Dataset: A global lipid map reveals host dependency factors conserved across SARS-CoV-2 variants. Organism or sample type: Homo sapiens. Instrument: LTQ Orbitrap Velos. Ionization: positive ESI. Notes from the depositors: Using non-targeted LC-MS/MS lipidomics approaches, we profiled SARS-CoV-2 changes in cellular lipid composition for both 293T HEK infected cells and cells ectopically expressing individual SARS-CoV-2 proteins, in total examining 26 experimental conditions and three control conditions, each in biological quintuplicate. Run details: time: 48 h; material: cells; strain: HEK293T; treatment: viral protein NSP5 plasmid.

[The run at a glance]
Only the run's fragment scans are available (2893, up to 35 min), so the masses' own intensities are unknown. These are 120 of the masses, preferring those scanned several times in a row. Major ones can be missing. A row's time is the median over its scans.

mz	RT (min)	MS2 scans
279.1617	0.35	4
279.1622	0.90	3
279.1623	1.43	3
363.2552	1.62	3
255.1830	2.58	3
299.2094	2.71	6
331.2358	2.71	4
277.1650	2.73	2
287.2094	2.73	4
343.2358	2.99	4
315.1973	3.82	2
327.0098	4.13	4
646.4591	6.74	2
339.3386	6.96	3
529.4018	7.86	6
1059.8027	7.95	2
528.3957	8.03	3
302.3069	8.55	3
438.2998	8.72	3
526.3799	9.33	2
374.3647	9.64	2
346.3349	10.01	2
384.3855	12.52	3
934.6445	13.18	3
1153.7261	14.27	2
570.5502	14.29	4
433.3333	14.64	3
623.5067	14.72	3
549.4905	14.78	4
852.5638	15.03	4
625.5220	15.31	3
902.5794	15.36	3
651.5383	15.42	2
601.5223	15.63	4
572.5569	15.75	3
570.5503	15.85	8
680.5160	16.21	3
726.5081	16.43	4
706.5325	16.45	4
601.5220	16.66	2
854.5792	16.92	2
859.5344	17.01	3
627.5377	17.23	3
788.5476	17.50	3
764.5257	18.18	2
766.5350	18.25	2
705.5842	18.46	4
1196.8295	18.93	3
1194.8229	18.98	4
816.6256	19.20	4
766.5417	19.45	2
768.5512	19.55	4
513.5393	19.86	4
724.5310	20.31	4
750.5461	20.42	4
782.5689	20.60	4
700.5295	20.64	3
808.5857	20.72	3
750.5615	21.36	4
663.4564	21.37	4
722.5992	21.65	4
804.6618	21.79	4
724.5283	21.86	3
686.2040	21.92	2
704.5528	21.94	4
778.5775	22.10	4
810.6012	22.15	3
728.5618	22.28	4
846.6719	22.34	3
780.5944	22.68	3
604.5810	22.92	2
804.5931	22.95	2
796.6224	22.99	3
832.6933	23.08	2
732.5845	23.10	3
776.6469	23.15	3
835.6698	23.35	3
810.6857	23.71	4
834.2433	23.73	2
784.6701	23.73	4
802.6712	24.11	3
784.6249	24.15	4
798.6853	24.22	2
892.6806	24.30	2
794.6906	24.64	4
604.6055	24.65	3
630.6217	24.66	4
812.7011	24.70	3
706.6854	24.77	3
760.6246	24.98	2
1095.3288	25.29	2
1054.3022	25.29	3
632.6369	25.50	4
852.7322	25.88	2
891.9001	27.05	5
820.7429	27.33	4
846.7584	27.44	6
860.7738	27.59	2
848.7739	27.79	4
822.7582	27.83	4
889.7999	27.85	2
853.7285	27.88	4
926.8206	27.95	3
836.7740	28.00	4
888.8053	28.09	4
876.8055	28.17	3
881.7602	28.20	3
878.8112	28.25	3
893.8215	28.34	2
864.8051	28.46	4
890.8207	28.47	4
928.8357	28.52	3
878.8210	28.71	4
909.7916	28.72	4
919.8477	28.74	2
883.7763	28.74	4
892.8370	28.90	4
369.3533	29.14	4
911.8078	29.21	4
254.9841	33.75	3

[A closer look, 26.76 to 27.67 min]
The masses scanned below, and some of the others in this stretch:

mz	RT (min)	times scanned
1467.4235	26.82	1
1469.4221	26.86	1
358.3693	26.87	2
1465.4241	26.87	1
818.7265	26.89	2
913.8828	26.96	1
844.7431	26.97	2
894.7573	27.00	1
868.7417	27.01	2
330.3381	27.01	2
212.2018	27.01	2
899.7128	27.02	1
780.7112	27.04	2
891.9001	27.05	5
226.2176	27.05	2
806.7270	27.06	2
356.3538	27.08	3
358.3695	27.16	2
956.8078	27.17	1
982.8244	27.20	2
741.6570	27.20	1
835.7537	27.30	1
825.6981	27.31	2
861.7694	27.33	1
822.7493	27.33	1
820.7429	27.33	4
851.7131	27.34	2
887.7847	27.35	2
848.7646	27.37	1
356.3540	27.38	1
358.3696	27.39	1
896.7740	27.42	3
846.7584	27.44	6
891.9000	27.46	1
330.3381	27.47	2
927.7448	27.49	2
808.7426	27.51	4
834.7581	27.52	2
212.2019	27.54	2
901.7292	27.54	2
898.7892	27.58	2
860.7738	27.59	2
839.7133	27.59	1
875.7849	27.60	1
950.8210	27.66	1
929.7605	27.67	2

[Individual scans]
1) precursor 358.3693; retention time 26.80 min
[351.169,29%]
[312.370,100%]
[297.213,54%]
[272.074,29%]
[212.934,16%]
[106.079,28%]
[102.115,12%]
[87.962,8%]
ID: Tentative composition C22H48NO2+. Much of the strong signal is not assigned to this ion.

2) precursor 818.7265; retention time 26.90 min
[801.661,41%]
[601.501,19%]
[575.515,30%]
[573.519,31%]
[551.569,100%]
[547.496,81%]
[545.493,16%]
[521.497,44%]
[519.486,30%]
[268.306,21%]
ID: Tentative composition C51H96NO6+.

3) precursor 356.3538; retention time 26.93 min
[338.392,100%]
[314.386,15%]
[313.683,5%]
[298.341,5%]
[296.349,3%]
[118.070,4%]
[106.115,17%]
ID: The ion is C22H46NO2+. Much of the strong signal is not assigned to this ion.

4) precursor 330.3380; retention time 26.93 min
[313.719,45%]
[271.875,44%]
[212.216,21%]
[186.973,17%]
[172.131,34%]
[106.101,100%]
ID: Tentative composition C20H44NO2+. Much of the strong signal is not assigned to this ion.

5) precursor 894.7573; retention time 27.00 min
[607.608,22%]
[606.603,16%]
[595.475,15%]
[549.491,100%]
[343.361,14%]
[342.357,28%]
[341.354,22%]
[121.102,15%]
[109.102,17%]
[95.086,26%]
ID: The ion is C57H100NO6+. Confidence 1.00. Class: Glycerolipids.
Peak assignments: 595.475 C39H63O4+ | 549.491 C35H65O4+ | 121.102 C9H13+ | 109.102 C8H13+ | 95.086 C7H11+

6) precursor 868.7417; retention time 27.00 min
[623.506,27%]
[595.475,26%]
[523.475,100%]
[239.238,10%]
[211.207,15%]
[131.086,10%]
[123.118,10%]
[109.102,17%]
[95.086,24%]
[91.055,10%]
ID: triacylglycerol; TG 52:6; C55H94O6; [M+NH4]+.
Peak assignments: 623.506 C41H67O4+ | 595.475 C39H63O4+ | 523.475 C33H63O4+ | 239.238 C16H31O+ | 211.207 C14H27O+ | 131.086 C10H11+ | 123.118 C9H15+ | 109.102 C8H13+ | 95.086 C7H11+ | 91.055 C7H7+

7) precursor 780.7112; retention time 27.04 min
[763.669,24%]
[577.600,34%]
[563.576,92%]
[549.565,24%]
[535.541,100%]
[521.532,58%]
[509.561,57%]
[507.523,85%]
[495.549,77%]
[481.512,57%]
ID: Tentative composition C48H94NO6+.

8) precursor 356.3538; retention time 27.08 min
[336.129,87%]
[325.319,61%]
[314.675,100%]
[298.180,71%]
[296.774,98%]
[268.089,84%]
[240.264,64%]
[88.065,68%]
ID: The ion is C22H46NO2+. Much of the strong signal is not assigned to this ion.

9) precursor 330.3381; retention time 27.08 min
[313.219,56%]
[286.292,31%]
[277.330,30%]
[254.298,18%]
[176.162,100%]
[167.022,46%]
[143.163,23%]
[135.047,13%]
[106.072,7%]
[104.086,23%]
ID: Tentative composition C20H44NO2+. Much of the strong signal is not assigned to this ion.

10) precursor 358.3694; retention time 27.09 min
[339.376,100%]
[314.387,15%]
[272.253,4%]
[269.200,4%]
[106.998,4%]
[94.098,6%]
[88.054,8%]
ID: Tentative composition C22H48NO2+.

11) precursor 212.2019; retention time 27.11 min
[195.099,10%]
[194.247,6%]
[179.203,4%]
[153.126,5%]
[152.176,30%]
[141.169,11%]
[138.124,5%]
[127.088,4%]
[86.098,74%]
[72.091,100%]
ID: The ion is C13H26NO+. A better scan would help confirm this. Much of the strong signal is not assigned to this ion.

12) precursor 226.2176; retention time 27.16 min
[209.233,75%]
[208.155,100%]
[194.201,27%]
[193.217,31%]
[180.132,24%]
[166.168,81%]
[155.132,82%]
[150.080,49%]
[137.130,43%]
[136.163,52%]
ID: Tentative composition C14H28NO+. A better scan would help confirm this. Much of the strong signal is not assigned to this ion.

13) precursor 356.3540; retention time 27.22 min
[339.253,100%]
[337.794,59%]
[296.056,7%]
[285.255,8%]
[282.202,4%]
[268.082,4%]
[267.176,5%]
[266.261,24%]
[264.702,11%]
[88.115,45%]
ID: The ion is C22H46NO2+. Much of the strong signal is not assigned to this ion.

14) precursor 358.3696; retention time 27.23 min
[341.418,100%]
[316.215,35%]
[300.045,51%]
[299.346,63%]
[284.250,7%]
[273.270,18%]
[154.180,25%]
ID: Tentative composition C22H48NO2+.

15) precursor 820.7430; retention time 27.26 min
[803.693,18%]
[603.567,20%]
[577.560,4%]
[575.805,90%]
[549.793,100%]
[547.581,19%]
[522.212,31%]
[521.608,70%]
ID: Tentative composition C51H98NO6+. Much of the strong signal is not assigned to this ion.

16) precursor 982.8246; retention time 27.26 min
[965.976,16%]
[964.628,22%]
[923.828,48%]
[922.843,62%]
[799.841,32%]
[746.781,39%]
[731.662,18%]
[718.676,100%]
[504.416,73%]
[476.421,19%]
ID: The ion is C58H113NO8P+. Another ion of the same compound would help confirm this.

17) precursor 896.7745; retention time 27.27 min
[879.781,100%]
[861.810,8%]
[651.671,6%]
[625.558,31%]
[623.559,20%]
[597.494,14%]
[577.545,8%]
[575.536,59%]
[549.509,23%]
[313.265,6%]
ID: Tentative composition C57H102NO6+.

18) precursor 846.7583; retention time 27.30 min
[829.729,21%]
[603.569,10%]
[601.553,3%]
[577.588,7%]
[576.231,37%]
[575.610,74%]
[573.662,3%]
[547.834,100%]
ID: Tentative composition C53H100NO6+. Much of the strong signal is not assigned to this ion.

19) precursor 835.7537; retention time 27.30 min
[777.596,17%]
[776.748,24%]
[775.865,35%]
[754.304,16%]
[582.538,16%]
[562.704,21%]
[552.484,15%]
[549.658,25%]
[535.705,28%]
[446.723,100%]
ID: Tentative composition C51H99N2O6+. Another ion of the same compound would help confirm this.

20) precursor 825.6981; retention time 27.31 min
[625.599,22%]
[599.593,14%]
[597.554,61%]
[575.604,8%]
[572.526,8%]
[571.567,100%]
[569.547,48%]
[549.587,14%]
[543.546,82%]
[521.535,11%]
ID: The ion is C51H94NaO6+. A better scan would help confirm this.

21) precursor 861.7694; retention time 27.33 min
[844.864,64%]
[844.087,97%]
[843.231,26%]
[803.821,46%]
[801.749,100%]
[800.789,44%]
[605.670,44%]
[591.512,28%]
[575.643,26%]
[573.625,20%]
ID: The ion is C53H101N2O6+. Another ion of the same compound would help confirm this.

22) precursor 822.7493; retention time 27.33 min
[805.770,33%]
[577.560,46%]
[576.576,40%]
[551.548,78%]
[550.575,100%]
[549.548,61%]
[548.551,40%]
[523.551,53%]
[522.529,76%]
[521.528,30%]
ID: Tentative composition C51H98NO6+. What was isolated is the M+2 isotope of that ion.

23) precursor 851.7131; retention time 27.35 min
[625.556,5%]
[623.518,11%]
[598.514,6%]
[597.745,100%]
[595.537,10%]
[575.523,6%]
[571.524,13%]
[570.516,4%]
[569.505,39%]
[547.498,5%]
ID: The ion is C53H96NaO6+. A better scan would help confirm this. Much of the strong signal is not assigned to this ion.

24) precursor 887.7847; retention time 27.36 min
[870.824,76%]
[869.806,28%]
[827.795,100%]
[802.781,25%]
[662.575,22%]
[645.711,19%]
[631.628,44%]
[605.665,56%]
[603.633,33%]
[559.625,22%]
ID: Tentative composition C55H103N2O6+. Another ion of the same compound would help confirm this.

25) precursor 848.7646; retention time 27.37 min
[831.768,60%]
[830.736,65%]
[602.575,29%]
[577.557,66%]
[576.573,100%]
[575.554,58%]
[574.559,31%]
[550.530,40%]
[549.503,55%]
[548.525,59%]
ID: Tentative composition C53H100NO6+. What was isolated is the M+2 isotope of that ion.

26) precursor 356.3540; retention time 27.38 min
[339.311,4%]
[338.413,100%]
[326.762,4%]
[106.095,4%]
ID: The ion is C22H46NO2+. Much of the strong signal is not assigned to this ion.

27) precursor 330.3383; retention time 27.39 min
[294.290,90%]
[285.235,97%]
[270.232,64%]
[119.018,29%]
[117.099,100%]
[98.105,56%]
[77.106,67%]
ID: Tentative composition C20H44NO2+. Much of the strong signal is not assigned to this ion.

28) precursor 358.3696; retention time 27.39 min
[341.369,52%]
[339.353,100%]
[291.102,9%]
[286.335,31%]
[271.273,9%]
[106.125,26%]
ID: Tentative composition C22H48NO2+.

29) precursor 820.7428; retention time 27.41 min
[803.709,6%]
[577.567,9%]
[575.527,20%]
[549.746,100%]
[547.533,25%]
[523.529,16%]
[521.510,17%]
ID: Tentative composition C51H98NO6+. Much of the strong signal is not assigned to this ion.

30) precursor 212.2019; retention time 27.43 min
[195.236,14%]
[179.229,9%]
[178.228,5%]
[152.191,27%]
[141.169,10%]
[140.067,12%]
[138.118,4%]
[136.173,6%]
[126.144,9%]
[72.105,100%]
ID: Tentative composition C13H26NO+. Much of the strong signal is not assigned to this ion.

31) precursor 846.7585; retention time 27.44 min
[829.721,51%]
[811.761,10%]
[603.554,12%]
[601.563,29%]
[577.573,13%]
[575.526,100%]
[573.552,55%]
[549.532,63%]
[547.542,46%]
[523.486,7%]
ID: Tentative composition C53H100NO6+.

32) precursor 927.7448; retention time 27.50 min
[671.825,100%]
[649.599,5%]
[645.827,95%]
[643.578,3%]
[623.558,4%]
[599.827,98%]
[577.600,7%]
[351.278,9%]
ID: The ion is C59H100NaO6+. A better scan would help confirm this. Much of the strong signal is not assigned to this ion.

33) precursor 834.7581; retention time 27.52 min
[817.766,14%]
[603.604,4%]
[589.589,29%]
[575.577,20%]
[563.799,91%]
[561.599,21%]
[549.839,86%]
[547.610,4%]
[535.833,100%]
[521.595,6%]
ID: Tentative composition C52H100NO6+. Much of the strong signal is not assigned to this ion.

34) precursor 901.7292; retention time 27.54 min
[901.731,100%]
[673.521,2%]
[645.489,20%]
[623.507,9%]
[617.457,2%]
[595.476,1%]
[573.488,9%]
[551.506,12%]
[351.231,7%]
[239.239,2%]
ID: Tentative composition C57H98NaO6+.
Peak assignments: 901.731 C57H98NaO6+ precursor | 673.521 C43H70NaO4+ | 645.489 C41H66NaO4+ | 623.507 C41H67O4+ | 617.457 C39H62NaO4+ | 595.476 C39H63O4+ | 551.506 C35H67O4+ | 351.231 C22H32NaO2+ | 239.239 C16H31O+

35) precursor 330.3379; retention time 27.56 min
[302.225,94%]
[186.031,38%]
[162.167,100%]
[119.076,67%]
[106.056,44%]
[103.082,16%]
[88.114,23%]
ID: Tentative composition C20H44NO2+. Much of the strong signal is not assigned to this ion.

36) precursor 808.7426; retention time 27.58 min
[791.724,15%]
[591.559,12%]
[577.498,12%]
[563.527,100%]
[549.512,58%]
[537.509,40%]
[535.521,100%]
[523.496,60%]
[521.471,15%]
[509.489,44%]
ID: Tentative composition C50H98NO6+.

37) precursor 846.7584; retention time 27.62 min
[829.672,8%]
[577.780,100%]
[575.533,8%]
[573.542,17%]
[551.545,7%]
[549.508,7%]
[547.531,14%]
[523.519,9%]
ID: Tentative composition C53H100NO6+. Much of the strong signal is not assigned to this ion.

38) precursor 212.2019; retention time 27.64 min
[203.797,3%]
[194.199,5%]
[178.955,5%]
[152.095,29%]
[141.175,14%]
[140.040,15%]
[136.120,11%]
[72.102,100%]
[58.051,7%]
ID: Tentative composition C13H26NO+. Much of the strong signal is not assigned to this ion.

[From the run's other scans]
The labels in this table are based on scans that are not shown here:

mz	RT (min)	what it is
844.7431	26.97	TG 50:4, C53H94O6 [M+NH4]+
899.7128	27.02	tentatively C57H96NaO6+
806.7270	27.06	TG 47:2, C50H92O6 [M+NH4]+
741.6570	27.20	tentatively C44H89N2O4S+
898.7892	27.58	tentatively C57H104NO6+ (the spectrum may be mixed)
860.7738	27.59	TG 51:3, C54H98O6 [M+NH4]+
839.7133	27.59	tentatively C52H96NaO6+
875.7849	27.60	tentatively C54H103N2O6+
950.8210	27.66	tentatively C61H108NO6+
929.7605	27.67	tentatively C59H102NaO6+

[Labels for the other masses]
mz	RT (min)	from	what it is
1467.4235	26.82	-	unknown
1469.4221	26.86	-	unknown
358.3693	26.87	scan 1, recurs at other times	tentatively C22H48NO2+ (the spectrum may be mixed) (perhaps background, or a peak's tail)
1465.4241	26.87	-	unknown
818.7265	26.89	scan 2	tentatively C51H96NO6+
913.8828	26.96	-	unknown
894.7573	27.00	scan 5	C57H100NO6+
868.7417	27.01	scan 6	TG 52:6, C55H94O6 [M+NH4]+
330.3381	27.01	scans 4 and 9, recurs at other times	tentatively C20H44NO2+ (the spectrum may be mixed) (perhaps background, or a peak's tail)
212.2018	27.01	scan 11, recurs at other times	probably C13H26NO+ (the spectrum may be mixed) (perhaps background, or a peak's tail)
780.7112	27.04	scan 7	tentatively C48H94NO6+
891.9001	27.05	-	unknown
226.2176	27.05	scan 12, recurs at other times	tentatively C14H28NO+ (the spectrum may be mixed) (perhaps background, or a peak's tail)
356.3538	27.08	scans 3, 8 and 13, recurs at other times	probably C22H46NO2+ (the spectrum may be mixed) (perhaps background, or a peak's tail)
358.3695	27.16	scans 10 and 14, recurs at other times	tentatively C22H48NO2+ (perhaps background, or a peak's tail)
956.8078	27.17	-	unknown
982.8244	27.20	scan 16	probably C58H113NO8P+
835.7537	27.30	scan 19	tentatively C51H99N2O6+
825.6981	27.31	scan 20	probably C51H94NaO6+
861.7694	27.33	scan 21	probably C53H101N2O6+
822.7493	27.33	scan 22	perhaps an isotope peak of C51H98NO6+
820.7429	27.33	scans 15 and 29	tentatively C51H98NO6+ (the spectrum may be mixed)
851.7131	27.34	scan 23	probably C53H96NaO6+ (the spectrum may be mixed)
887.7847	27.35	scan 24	tentatively C55H103N2O6+
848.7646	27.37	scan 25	perhaps an isotope peak of C53H100NO6+
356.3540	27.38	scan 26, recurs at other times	probably C22H46NO2+ (the spectrum may be mixed) (perhaps background, or a peak's tail)
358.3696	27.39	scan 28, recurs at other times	tentatively C22H48NO2+ (perhaps background, or a peak's tail)
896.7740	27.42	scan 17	tentatively C57H102NO6+
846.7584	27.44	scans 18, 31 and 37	tentatively C53H100NO6+ (the spectrum may be mixed)
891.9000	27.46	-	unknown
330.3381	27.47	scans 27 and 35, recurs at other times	tentatively C20H44NO2+ (the spectrum may be mixed) (perhaps background, or a peak's tail)
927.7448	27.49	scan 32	probably C59H100NaO6+ (the spectrum may be mixed)
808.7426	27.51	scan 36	tentatively C50H98NO6+
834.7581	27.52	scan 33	tentatively C52H100NO6+ (the spectrum may be mixed)
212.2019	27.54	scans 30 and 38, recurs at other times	tentatively C13H26NO+ (the spectrum may be mixed) (perhaps background, or a peak's tail)
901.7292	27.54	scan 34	tentatively C57H98NaO6+